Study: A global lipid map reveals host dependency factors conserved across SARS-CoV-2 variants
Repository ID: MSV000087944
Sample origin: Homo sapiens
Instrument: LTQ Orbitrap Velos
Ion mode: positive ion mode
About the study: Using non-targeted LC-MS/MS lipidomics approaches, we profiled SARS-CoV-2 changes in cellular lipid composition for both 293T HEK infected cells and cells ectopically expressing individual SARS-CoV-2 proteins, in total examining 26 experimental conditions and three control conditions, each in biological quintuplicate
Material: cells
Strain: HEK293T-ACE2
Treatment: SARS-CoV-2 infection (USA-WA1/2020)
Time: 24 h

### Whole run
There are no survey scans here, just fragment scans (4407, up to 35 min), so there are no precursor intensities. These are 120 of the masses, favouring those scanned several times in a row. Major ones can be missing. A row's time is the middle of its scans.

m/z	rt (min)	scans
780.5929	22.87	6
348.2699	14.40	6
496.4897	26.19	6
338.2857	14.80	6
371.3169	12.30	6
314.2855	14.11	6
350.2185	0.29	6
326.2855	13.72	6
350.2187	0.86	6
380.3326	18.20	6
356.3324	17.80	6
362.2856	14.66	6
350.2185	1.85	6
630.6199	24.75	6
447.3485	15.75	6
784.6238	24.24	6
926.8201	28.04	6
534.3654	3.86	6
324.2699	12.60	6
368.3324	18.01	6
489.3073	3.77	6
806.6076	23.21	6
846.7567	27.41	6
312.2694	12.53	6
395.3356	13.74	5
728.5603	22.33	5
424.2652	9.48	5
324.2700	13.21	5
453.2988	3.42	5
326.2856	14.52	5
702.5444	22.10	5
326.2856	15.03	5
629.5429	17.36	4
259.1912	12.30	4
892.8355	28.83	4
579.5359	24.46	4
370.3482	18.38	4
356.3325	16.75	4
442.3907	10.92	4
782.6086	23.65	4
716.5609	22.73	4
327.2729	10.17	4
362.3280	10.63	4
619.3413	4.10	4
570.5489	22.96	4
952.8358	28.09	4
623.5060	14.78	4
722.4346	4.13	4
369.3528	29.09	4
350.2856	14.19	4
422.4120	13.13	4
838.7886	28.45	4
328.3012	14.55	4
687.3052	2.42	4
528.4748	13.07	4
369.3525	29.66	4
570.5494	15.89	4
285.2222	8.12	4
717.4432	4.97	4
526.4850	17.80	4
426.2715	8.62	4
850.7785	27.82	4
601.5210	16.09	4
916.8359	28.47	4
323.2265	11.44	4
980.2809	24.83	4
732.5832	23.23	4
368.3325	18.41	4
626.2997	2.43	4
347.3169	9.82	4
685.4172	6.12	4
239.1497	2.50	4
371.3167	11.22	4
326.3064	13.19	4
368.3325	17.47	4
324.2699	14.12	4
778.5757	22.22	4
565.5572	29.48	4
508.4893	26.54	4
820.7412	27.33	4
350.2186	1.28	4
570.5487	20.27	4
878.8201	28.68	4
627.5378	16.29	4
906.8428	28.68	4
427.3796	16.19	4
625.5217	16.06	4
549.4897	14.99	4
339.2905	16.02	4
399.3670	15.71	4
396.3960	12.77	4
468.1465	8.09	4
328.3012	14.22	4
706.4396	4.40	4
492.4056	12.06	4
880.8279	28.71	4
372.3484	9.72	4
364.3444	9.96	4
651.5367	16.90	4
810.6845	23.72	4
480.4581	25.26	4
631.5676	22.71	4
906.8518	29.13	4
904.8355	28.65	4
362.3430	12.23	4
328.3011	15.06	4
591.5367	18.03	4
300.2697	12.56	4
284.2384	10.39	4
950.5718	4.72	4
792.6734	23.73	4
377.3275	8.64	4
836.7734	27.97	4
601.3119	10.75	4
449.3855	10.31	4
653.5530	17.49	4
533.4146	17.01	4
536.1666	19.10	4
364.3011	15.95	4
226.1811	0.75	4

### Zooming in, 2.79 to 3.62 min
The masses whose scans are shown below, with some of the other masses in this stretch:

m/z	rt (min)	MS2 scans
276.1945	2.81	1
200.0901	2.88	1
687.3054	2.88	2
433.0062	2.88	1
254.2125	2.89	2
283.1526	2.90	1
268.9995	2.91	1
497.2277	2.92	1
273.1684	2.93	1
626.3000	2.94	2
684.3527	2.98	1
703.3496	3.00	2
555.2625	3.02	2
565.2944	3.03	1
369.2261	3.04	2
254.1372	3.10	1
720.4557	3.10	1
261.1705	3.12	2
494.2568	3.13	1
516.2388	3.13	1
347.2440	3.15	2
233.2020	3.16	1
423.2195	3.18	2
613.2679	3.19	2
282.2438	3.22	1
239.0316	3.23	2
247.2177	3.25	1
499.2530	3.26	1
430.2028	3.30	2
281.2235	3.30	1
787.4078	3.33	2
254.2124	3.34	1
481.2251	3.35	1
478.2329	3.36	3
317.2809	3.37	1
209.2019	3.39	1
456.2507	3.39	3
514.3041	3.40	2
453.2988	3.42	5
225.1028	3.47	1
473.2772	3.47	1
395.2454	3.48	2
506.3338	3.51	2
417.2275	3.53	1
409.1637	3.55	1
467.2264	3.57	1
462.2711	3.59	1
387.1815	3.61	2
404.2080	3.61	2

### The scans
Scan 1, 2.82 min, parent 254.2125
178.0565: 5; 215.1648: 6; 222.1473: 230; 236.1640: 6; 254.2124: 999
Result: Tentative composition C15H28NO2+.

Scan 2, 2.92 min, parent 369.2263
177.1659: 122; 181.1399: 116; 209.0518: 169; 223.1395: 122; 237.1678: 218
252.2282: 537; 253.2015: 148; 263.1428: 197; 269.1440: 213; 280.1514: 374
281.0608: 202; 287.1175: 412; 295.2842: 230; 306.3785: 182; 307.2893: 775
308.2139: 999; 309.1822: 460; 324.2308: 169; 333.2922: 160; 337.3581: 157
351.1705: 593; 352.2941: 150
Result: Formula: undetermined. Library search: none.

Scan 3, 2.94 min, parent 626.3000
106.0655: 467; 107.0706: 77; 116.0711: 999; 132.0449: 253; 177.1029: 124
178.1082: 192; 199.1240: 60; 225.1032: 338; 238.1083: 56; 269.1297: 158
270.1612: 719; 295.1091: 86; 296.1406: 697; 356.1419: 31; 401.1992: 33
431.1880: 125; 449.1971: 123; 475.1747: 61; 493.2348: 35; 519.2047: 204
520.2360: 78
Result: By mass alone: 116.0711 C5H10NO2+, 106.0655 C7H8N+. Formula: undetermined. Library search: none.

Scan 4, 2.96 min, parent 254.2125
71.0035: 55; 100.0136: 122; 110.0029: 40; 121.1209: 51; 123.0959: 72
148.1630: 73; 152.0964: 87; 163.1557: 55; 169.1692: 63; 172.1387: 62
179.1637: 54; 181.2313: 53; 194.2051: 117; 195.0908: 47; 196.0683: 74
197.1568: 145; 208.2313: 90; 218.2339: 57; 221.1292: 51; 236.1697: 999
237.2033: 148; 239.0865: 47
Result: Tentative composition C15H28NO2+. May be an in-source fragment. Much of the strong signal is not assigned to this ion.

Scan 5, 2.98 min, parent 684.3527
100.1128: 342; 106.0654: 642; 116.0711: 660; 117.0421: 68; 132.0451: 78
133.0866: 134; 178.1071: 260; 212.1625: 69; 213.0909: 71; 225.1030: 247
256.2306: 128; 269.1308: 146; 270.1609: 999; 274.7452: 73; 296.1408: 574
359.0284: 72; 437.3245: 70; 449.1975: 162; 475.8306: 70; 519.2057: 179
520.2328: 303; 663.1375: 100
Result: By mass alone: 133.0866 C6H13O3+, 116.0711 C5H10NO2+, 106.0654 C7H8N+, 100.1128 C6H14N+. Formula: undetermined. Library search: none.

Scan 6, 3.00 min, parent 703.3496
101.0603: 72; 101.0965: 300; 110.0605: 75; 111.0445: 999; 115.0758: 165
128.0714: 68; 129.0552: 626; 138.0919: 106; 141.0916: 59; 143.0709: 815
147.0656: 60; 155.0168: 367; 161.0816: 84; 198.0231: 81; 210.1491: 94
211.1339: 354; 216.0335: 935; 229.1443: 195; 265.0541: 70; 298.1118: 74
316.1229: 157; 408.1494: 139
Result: Ranked ion formulas (unconfirmed): C40H46F3N4O4+, score 0.84. Top candidate: [M+H]+ of C40H45F3N4O4. Under C40H46F3N4O4+: peaks explained: 229.1443 C12H21O4+, 210.1491 C12H20NO2+, 161.0816 C7H13O4+, 155.0168 C5HF2N4+, 147.0656 C6H11O4+, 143.0709 C7H11O3+, 141.0916 C8H13O2+, 138.0919 C8H12NO+, 129.0552 C6H9O3+, 128.0714 C6H10NO2+, 115.0758 C6H11O2+, 111.0445 C6H7O2+, 110.0605 C6H8NO+, 101.0965 C6H13O+, 101.0603 C5H9O2+. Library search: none.

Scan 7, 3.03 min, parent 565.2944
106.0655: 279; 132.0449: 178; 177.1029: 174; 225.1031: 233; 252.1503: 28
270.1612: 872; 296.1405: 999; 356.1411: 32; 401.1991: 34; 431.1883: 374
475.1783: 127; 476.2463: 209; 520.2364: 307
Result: Precursor loses C2H7N to 520.2364. By mass alone: 106.0655 C7H8N+. Formula: undetermined. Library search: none.

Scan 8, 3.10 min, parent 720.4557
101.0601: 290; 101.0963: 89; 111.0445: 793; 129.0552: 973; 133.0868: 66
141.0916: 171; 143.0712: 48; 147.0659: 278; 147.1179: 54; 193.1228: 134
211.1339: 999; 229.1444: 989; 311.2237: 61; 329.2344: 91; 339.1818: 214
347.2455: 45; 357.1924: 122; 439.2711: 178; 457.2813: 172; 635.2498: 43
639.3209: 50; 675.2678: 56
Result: C36H66NO13+; most likely C36H62O13 as [M+NH4]+. No structure assigned. Estimated probability 0.90.
Peak assignments: 457.2813 C24H41O8+; 439.2711 C24H39O7+; 357.1924 C18H29O7+; 347.2455 C18H35O6+; 339.1818 C18H27O6+; 329.2344 C18H33O5+; 311.2237 C18H31O4+; 229.1444 C12H21O4+; 211.1339 C12H19O3+; 193.1228 C12H17O2+; 147.1179 C11H15+; 147.0659 C6H11O4+; 143.0712 C7H11O3+; 141.0916 C8H13O2+; 133.0868 C6H13O3+; 129.0552 C6H9O3+; 111.0445 C6H7O2+; 101.0963 C6H13O+; 101.0601 C5H9O2+
Structure candidates for C36H62O13 [M+NH4]+, most likely first: O=C(O)CCCCC(=O)OCCCCCCOC(=O)CCCCC(=O)OCCCCCCOC(=O)CCCCC(=O)OCCCCCCO (in silico) 12%; not listed 88%

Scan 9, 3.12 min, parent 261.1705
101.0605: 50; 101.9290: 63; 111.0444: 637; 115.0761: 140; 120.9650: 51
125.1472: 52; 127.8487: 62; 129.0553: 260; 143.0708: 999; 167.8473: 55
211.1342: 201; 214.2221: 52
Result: C13H25O5+; most likely C13H24O5 as [M+H]+. No structure assigned. Estimated probability 0.95.
Peak assignments: 211.1342 C12H19O3+; 143.0708 C7H11O3+; 129.0553 C6H9O3+; 115.0761 C6H11O2+; 111.0444 C6H7O2+; 101.0605 C5H9O2+
Structure candidates for C13H24O5 [M+H]+, most likely first: 6-O-(6-hydroxyhexyl) 1-O-methyl hexanedioate, COC(=O)CCCCC(=O)OCCCCCCO 27%; O=C(O)CCCCCC(=O)OCCCCCCO (in silico) 11%; not listed 62%

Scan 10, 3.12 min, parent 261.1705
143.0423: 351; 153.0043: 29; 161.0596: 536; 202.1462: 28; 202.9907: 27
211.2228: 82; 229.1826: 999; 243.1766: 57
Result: Composition C13H25O5+; not identified further. A better scan would help confirm this. Much of the strong signal is not assigned to this ion.

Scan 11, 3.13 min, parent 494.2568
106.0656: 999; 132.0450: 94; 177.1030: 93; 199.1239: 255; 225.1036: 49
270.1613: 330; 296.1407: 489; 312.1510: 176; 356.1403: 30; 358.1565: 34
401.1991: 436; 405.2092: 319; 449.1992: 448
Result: Tentative composition C30H32N5O2+. Estimated probability 0.51.
Peak assignments: 449.1992 C28H25N4O2+ (C2H7N lost); 405.2092 C27H25N4+ (C3H7NO2 lost); 401.1991 C24H25N4O2+ (C6H7N lost); 312.1510 C21H18N3+; 296.1407 C17H18N3O2+; 270.1613 C16H20N3O+; 225.1036 C14H13N2O+; 199.1239 C13H15N2+; 177.1030 C10H13N2O+; 132.0450 C8H6NO+; 106.0656 C7H8N+

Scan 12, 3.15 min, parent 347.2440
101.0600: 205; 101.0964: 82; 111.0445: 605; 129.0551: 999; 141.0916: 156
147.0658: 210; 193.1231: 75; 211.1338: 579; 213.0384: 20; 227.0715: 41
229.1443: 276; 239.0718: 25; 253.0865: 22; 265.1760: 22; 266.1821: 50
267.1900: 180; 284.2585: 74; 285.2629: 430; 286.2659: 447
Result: C18H35O6+; most likely C18H34O6 as [M+H]+. No structure assigned. Estimated probability 0.96.
Peak assignments: 229.1443 C12H21O4+; 147.0658 C6H11O4+; 141.0916 C8H13O2+; 129.0551 C6H9O3+; 111.0445 C6H7O2+; 101.0964 C6H13O+; 101.0600 C5H9O2+
Structure candidates for C18H34O6 [M+H]+, most likely first: bis(4-hydroxyhexyl) hexanedioate, CCC(O)CCCOC(=O)CCCCC(=O)OCCCC(O)CC 6%; bis(3-hydroxyhexyl) hexanedioate, CCCC(O)CCOC(=O)CCCCC(=O)OCCC(O)CCC 4%; bis(6-hydroxyhexyl) hexanedioate, O=C(CCCCC(=O)OCCCCCCO)OCCCCCCO 4%; bis(2-hydroxyhexyl) hexanedioate, CCCCC(O)COC(=O)CCCCC(=O)OCC(O)CCCC 3%; not listed 83%

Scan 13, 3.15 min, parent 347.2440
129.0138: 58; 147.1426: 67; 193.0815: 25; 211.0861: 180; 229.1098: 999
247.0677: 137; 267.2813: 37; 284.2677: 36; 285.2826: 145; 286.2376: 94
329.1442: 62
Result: Composition C18H35O6+; not identified further. A better scan would help confirm this. Much of the strong signal is not assigned to this ion.

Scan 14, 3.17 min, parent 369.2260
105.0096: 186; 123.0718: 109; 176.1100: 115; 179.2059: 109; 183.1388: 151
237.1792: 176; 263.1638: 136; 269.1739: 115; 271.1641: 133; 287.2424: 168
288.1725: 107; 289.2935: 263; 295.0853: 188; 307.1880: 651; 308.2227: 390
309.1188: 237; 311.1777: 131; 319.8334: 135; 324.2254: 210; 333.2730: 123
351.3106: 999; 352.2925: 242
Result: Composition C18H34NaO6+; not identified further. Another ion of the same compound would help confirm this. Much of the strong signal is not assigned to this ion.

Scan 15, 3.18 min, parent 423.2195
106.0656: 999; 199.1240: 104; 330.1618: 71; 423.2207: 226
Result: Tentative composition C27H27N4O+. Estimated probability 0.67.
Peak assignments: 423.2207 C27H27N4O+ precursor; 330.1618 C21H20N3O+ (C6H7N lost); 199.1240 C13H15N2+; 106.0656 C7H8N+

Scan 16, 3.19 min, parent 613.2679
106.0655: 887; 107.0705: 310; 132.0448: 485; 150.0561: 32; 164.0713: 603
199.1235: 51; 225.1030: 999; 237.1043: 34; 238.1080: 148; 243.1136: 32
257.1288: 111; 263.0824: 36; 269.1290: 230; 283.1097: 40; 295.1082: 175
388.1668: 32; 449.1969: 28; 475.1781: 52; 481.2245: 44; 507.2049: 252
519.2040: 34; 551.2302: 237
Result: Tentative composition C34H37N4O7+. Estimated probability 0.55.
Peak assignments: 551.2302 C32H31N4O5+ (C2H6O2 lost); 507.2049 C30H27N4O4+; 475.1781 C28H27O7+; 295.1082 C17H15N2O3+; 269.1290 C16H17N2O2+; 257.1288 C15H17N2O2+; 238.1080 C12H16NO4+; 225.1030 C14H13N2O+; 199.1235 C13H15N2+; 164.0713 C9H10NO2+; 132.0448 C8H6NO+; 106.0655 C7H8N+
Structure candidates for C34H36N4O7 [M+H]+, most likely first: CC(=O)n1cc(C2C=C(C(=O)NCc3ccc(C(=O)Nc4ccccc4N)cc3)OC(OCCOCCO)C2)c2ccccc21 19%; not listed 81%

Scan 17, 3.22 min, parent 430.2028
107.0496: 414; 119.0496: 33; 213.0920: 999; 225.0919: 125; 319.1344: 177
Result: C27H28NO4+; most likely C27H24O4 as [M+NH4]+. No structure assigned. Estimated probability 0.96. Class: Diarylheptanoids.
Peak assignments: 319.1344 C21H19O3+; 225.0919 C15H13O2+; 213.0920 C14H13O2+; 107.0496 C7H7O+
Structure candidates for C27H24O4 [M+NH4]+, most likely first: Oc1ccccc1Cc1cccc(Cc2cccc(Cc3ccccc3O)c2O)c1O 25%; Oc1ccc(Cc2cc(Cc3ccc(O)c(Cc4ccc(O)cc4)c3)ccc2O)cc1 14%; Oc1ccccc1Cc1ccc(O)c(Cc2cc(Cc3ccccc3O)ccc2O)c1 5%; Oc1ccc(Cc2ccc(O)c(Cc3cc(Cc4ccc(O)cc4)ccc3O)c2)cc1 4%; not listed 52%

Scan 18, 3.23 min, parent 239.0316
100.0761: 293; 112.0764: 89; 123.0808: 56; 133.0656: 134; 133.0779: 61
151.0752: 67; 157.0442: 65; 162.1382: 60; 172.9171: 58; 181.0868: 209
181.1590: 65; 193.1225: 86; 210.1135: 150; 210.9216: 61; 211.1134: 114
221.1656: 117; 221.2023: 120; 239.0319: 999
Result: Formula: undetermined. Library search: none.

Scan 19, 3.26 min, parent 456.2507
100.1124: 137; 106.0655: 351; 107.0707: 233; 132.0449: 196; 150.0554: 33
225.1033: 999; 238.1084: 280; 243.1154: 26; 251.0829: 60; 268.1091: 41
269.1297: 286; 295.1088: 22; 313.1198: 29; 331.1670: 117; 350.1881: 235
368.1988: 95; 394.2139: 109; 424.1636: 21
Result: C25H34N3O5+; most likely C25H33N3O5 as [M+H]+. No structure assigned. Estimated probability 0.98. Class: Benzene and substituted derivatives.
Peak assignments: 394.2139 C23H28N3O3+ (C2H6O2 lost); 368.1988 C21H26N3O3+ (C4H8O2 lost); 350.1881 C21H24N3O2+; 331.1670 C18H23N2O4+; 269.1297 C16H17N2O2+; 268.1091 C15H14N3O2+; 251.0829 C15H11N2O2+; 238.1084 C12H16NO4+; 225.1033 C14H13N2O+; 132.0449 C8H6NO+; 107.0707 C4H11O3+; 106.0655 C7H8N+; 100.1124 C6H14N+
Structure candidates for C25H33N3O5 [M+H]+, most likely first: O=C(Nc1ccc(Cc2ccc(NC(=O)OCCOCCO)cc2)cc1)NC1CCCCC1 (in silico) 13%; not listed 87%

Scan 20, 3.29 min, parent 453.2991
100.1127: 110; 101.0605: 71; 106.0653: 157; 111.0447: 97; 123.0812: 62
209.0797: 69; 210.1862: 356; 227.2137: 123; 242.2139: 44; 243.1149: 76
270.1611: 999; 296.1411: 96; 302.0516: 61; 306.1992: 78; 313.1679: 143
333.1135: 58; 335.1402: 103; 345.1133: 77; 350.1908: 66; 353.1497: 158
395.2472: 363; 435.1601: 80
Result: By mass alone: 123.0812 C8H11O+, 111.0447 C6H7O2+, 106.0653 C7H8N+, 101.0605 C5H9O2+, 100.1127 C6H14N+. Formula: undetermined. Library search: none.

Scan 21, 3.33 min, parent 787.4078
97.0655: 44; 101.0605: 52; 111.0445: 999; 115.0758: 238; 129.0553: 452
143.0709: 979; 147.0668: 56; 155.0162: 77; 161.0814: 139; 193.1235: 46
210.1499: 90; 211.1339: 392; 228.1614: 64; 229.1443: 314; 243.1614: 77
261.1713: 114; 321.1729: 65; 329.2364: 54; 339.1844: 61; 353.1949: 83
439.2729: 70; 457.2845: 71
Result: By mass alone: 147.0668 C7H7N4+, 143.0709 C7H11O3+, 129.0553 C6H9O3+, 115.0758 C6H11O2+, 111.0445 C6H7O2+, 101.0605 C5H9O2+. Formula: undetermined. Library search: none.

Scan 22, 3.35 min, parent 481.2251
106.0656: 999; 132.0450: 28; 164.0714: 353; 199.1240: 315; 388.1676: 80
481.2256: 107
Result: C29H29N4O3+; most likely C29H28N4O3 as [M+H]+. No structure assigned. Estimated probability 0.98. Class: Benzene and substituted derivatives.
Peak assignments: 481.2256 C29H29N4O3+ precursor; 388.1676 C23H22N3O3+ (C6H7N lost); 199.1240 C13H15N2+; 164.0714 C9H10NO2+; 106.0656 C7H8N+
Structure candidates for C29H28N4O3 [M+H]+, most likely first: COC(=O)Nc1ccc(Cc2ccc(NC(=O)Nc3ccc(Cc4ccc(N)cc4)cc3)cc2)cc1 (in silico) 18%; not listed 82%

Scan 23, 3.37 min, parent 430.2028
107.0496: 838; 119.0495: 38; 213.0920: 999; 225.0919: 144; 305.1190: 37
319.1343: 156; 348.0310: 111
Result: C27H28NO4+; most likely C27H24O4 as [M+NH4]+. No structure assigned. Estimated probability 0.96. Class: Diarylheptanoids.
Peak assignments: 319.1343 C21H19O3+; 225.0919 C15H13O2+; 213.0920 C14H13O2+; 107.0496 C7H7O+
Structure candidates for C27H24O4 [M+NH4]+, most likely first: Oc1ccccc1Cc1cccc(Cc2cccc(Cc3ccccc3O)c2O)c1O 25%; Oc1ccc(Cc2cc(Cc3ccc(O)c(Cc4ccc(O)cc4)c3)ccc2O)cc1 14%; Oc1ccccc1Cc1ccc(O)c(Cc2cc(Cc3ccccc3O)ccc2O)c1 5%; Oc1ccc(Cc2ccc(O)c(Cc3cc(Cc4ccc(O)cc4)ccc3O)c2)cc1 4%; not listed 52%

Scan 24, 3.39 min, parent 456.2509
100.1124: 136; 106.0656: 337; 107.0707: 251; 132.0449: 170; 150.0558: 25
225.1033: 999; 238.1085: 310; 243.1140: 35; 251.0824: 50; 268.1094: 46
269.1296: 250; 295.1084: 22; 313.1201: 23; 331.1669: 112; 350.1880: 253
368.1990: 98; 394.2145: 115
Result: C25H34N3O5+; most likely C25H33N3O5 as [M+H]+. No structure assigned. Estimated probability 0.98. Class: Benzene and substituted derivatives.
Peak assignments: 394.2145 C23H28N3O3+ (C2H6O2 lost); 368.1990 C21H26N3O3+ (C4H8O2 lost); 350.1880 C21H24N3O2+; 331.1669 C18H23N2O4+; 269.1296 C16H17N2O2+; 268.1094 C15H14N3O2+; 251.0824 C15H11N2O2+; 238.1085 C12H16NO4+; 225.1033 C14H13N2O+; 132.0449 C8H6NO+; 107.0707 C4H11O3+; 106.0656 C7H8N+; 100.1124 C6H14N+
Structure candidates for C25H33N3O5 [M+H]+, most likely first: O=C(Nc1ccc(Cc2ccc(NC(=O)OCCOCCO)cc2)cc1)NC1CCCCC1 (in silico) 13%; not listed 87%

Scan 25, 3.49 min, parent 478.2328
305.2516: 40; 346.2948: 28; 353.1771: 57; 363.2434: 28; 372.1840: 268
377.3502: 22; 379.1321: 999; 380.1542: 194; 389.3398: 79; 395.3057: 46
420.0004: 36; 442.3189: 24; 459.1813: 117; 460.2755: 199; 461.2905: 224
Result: This mass peaks at the same time as that of scan 19, and the two masses fit one molecule, C25H33N3O5, as [M+H]+ there and [M+Na]+ here. The ion is then C25H33N3NaO5+.

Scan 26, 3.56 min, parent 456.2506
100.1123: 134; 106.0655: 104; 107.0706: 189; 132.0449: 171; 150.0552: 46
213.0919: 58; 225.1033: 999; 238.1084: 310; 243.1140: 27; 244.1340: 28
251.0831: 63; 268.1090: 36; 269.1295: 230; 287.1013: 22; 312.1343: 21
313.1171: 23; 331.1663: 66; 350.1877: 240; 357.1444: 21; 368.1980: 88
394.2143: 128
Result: C25H34N3O5+; most likely C25H33N3O5 as [M+H]+. No structure assigned. Estimated probability 0.98. Class: Benzene and substituted derivatives.
Peak assignments: 394.2143 C23H28N3O3+ (C2H6O2 lost); 368.1980 C21H26N3O3+ (C4H8O2 lost); 350.1877 C21H24N3O2+; 331.1663 C18H23N2O4+; 269.1295 C16H17N2O2+; 251.0831 C15H11N2O2+; 238.1084 C12H16NO4+; 225.1033 C14H13N2O+; 213.0919 C14H13O2+; 150.0552 C8H8NO2+; 132.0449 C8H6NO+; 107.0706 C4H11O3+; 106.0655 C7H8N+; 100.1123 C6H14N+
Structure candidates for C25H33N3O5 [M+H]+, most likely first: O=C(Nc1ccc(Cc2ccc(NC(=O)OCCOCCO)cc2)cc1)NC1CCCCC1 (in silico) 13%; not listed 87%

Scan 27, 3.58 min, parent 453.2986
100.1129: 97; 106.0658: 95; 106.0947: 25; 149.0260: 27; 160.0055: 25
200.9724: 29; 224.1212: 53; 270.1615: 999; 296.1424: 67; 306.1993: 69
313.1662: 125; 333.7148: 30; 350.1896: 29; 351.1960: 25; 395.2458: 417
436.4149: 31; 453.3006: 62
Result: By mass alone: 106.0658 C7H8N+, 100.1129 C6H14N+. Formula: undetermined. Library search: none.

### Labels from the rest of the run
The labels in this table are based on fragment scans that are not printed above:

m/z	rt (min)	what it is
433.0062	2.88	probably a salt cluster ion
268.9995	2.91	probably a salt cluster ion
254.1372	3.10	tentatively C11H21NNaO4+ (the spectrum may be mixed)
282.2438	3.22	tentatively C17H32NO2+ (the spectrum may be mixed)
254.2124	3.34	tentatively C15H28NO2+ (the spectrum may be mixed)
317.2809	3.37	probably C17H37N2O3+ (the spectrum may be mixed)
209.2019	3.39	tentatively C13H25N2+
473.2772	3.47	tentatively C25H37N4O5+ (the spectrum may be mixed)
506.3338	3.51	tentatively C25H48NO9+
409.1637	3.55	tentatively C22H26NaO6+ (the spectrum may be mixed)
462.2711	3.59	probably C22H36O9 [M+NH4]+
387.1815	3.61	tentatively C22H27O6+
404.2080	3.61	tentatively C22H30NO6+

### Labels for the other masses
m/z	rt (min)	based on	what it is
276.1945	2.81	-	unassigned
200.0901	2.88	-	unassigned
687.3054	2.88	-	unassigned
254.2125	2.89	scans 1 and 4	tentatively C15H28NO2+
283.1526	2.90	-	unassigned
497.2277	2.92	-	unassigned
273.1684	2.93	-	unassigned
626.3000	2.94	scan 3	unassigned
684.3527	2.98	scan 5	unassigned
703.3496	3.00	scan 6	unassigned
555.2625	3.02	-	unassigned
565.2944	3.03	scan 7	unassigned
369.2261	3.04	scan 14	probably C18H34NaO6+ (the spectrum may be mixed)
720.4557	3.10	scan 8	probably C36H62O13 [M+NH4]+
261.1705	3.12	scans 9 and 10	probably C13H24O5 [M+H]+
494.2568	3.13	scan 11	tentatively C30H32N5O2+
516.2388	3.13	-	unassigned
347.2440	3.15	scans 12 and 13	probably C18H34O6 [M+H]+
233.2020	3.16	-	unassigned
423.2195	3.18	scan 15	tentatively C27H27N4O+
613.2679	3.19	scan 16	tentatively C34H37N4O7+
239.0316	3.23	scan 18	unassigned
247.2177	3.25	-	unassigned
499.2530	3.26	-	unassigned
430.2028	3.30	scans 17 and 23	probably C27H24O4 [M+NH4]+
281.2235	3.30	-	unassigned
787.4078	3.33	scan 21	unassigned
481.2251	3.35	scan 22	probably C29H28N4O3 [M+H]+
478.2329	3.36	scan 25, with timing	probably [M+Na]+ of the molecule that gives 456.2507 (C25H33N3O5)
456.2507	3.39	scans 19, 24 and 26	probably C25H33N3O5 [M+H]+
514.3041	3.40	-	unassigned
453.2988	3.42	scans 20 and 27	unassigned
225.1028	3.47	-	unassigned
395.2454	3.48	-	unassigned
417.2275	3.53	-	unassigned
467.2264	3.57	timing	probably [M+Na]+ of the molecule that gives 462.2711 (C22H36O9)

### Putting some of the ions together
- At 3.39 min, 2 masses probably come from one molecule, C25H33N3O5: 456.2507 [M+H]+ and 478.2329 [M+Na]+.
- At 3.59 min, 2 masses probably come from one molecule, C22H36O9: 462.2711 [M+NH4]+ and 467.2264 [M+Na]+.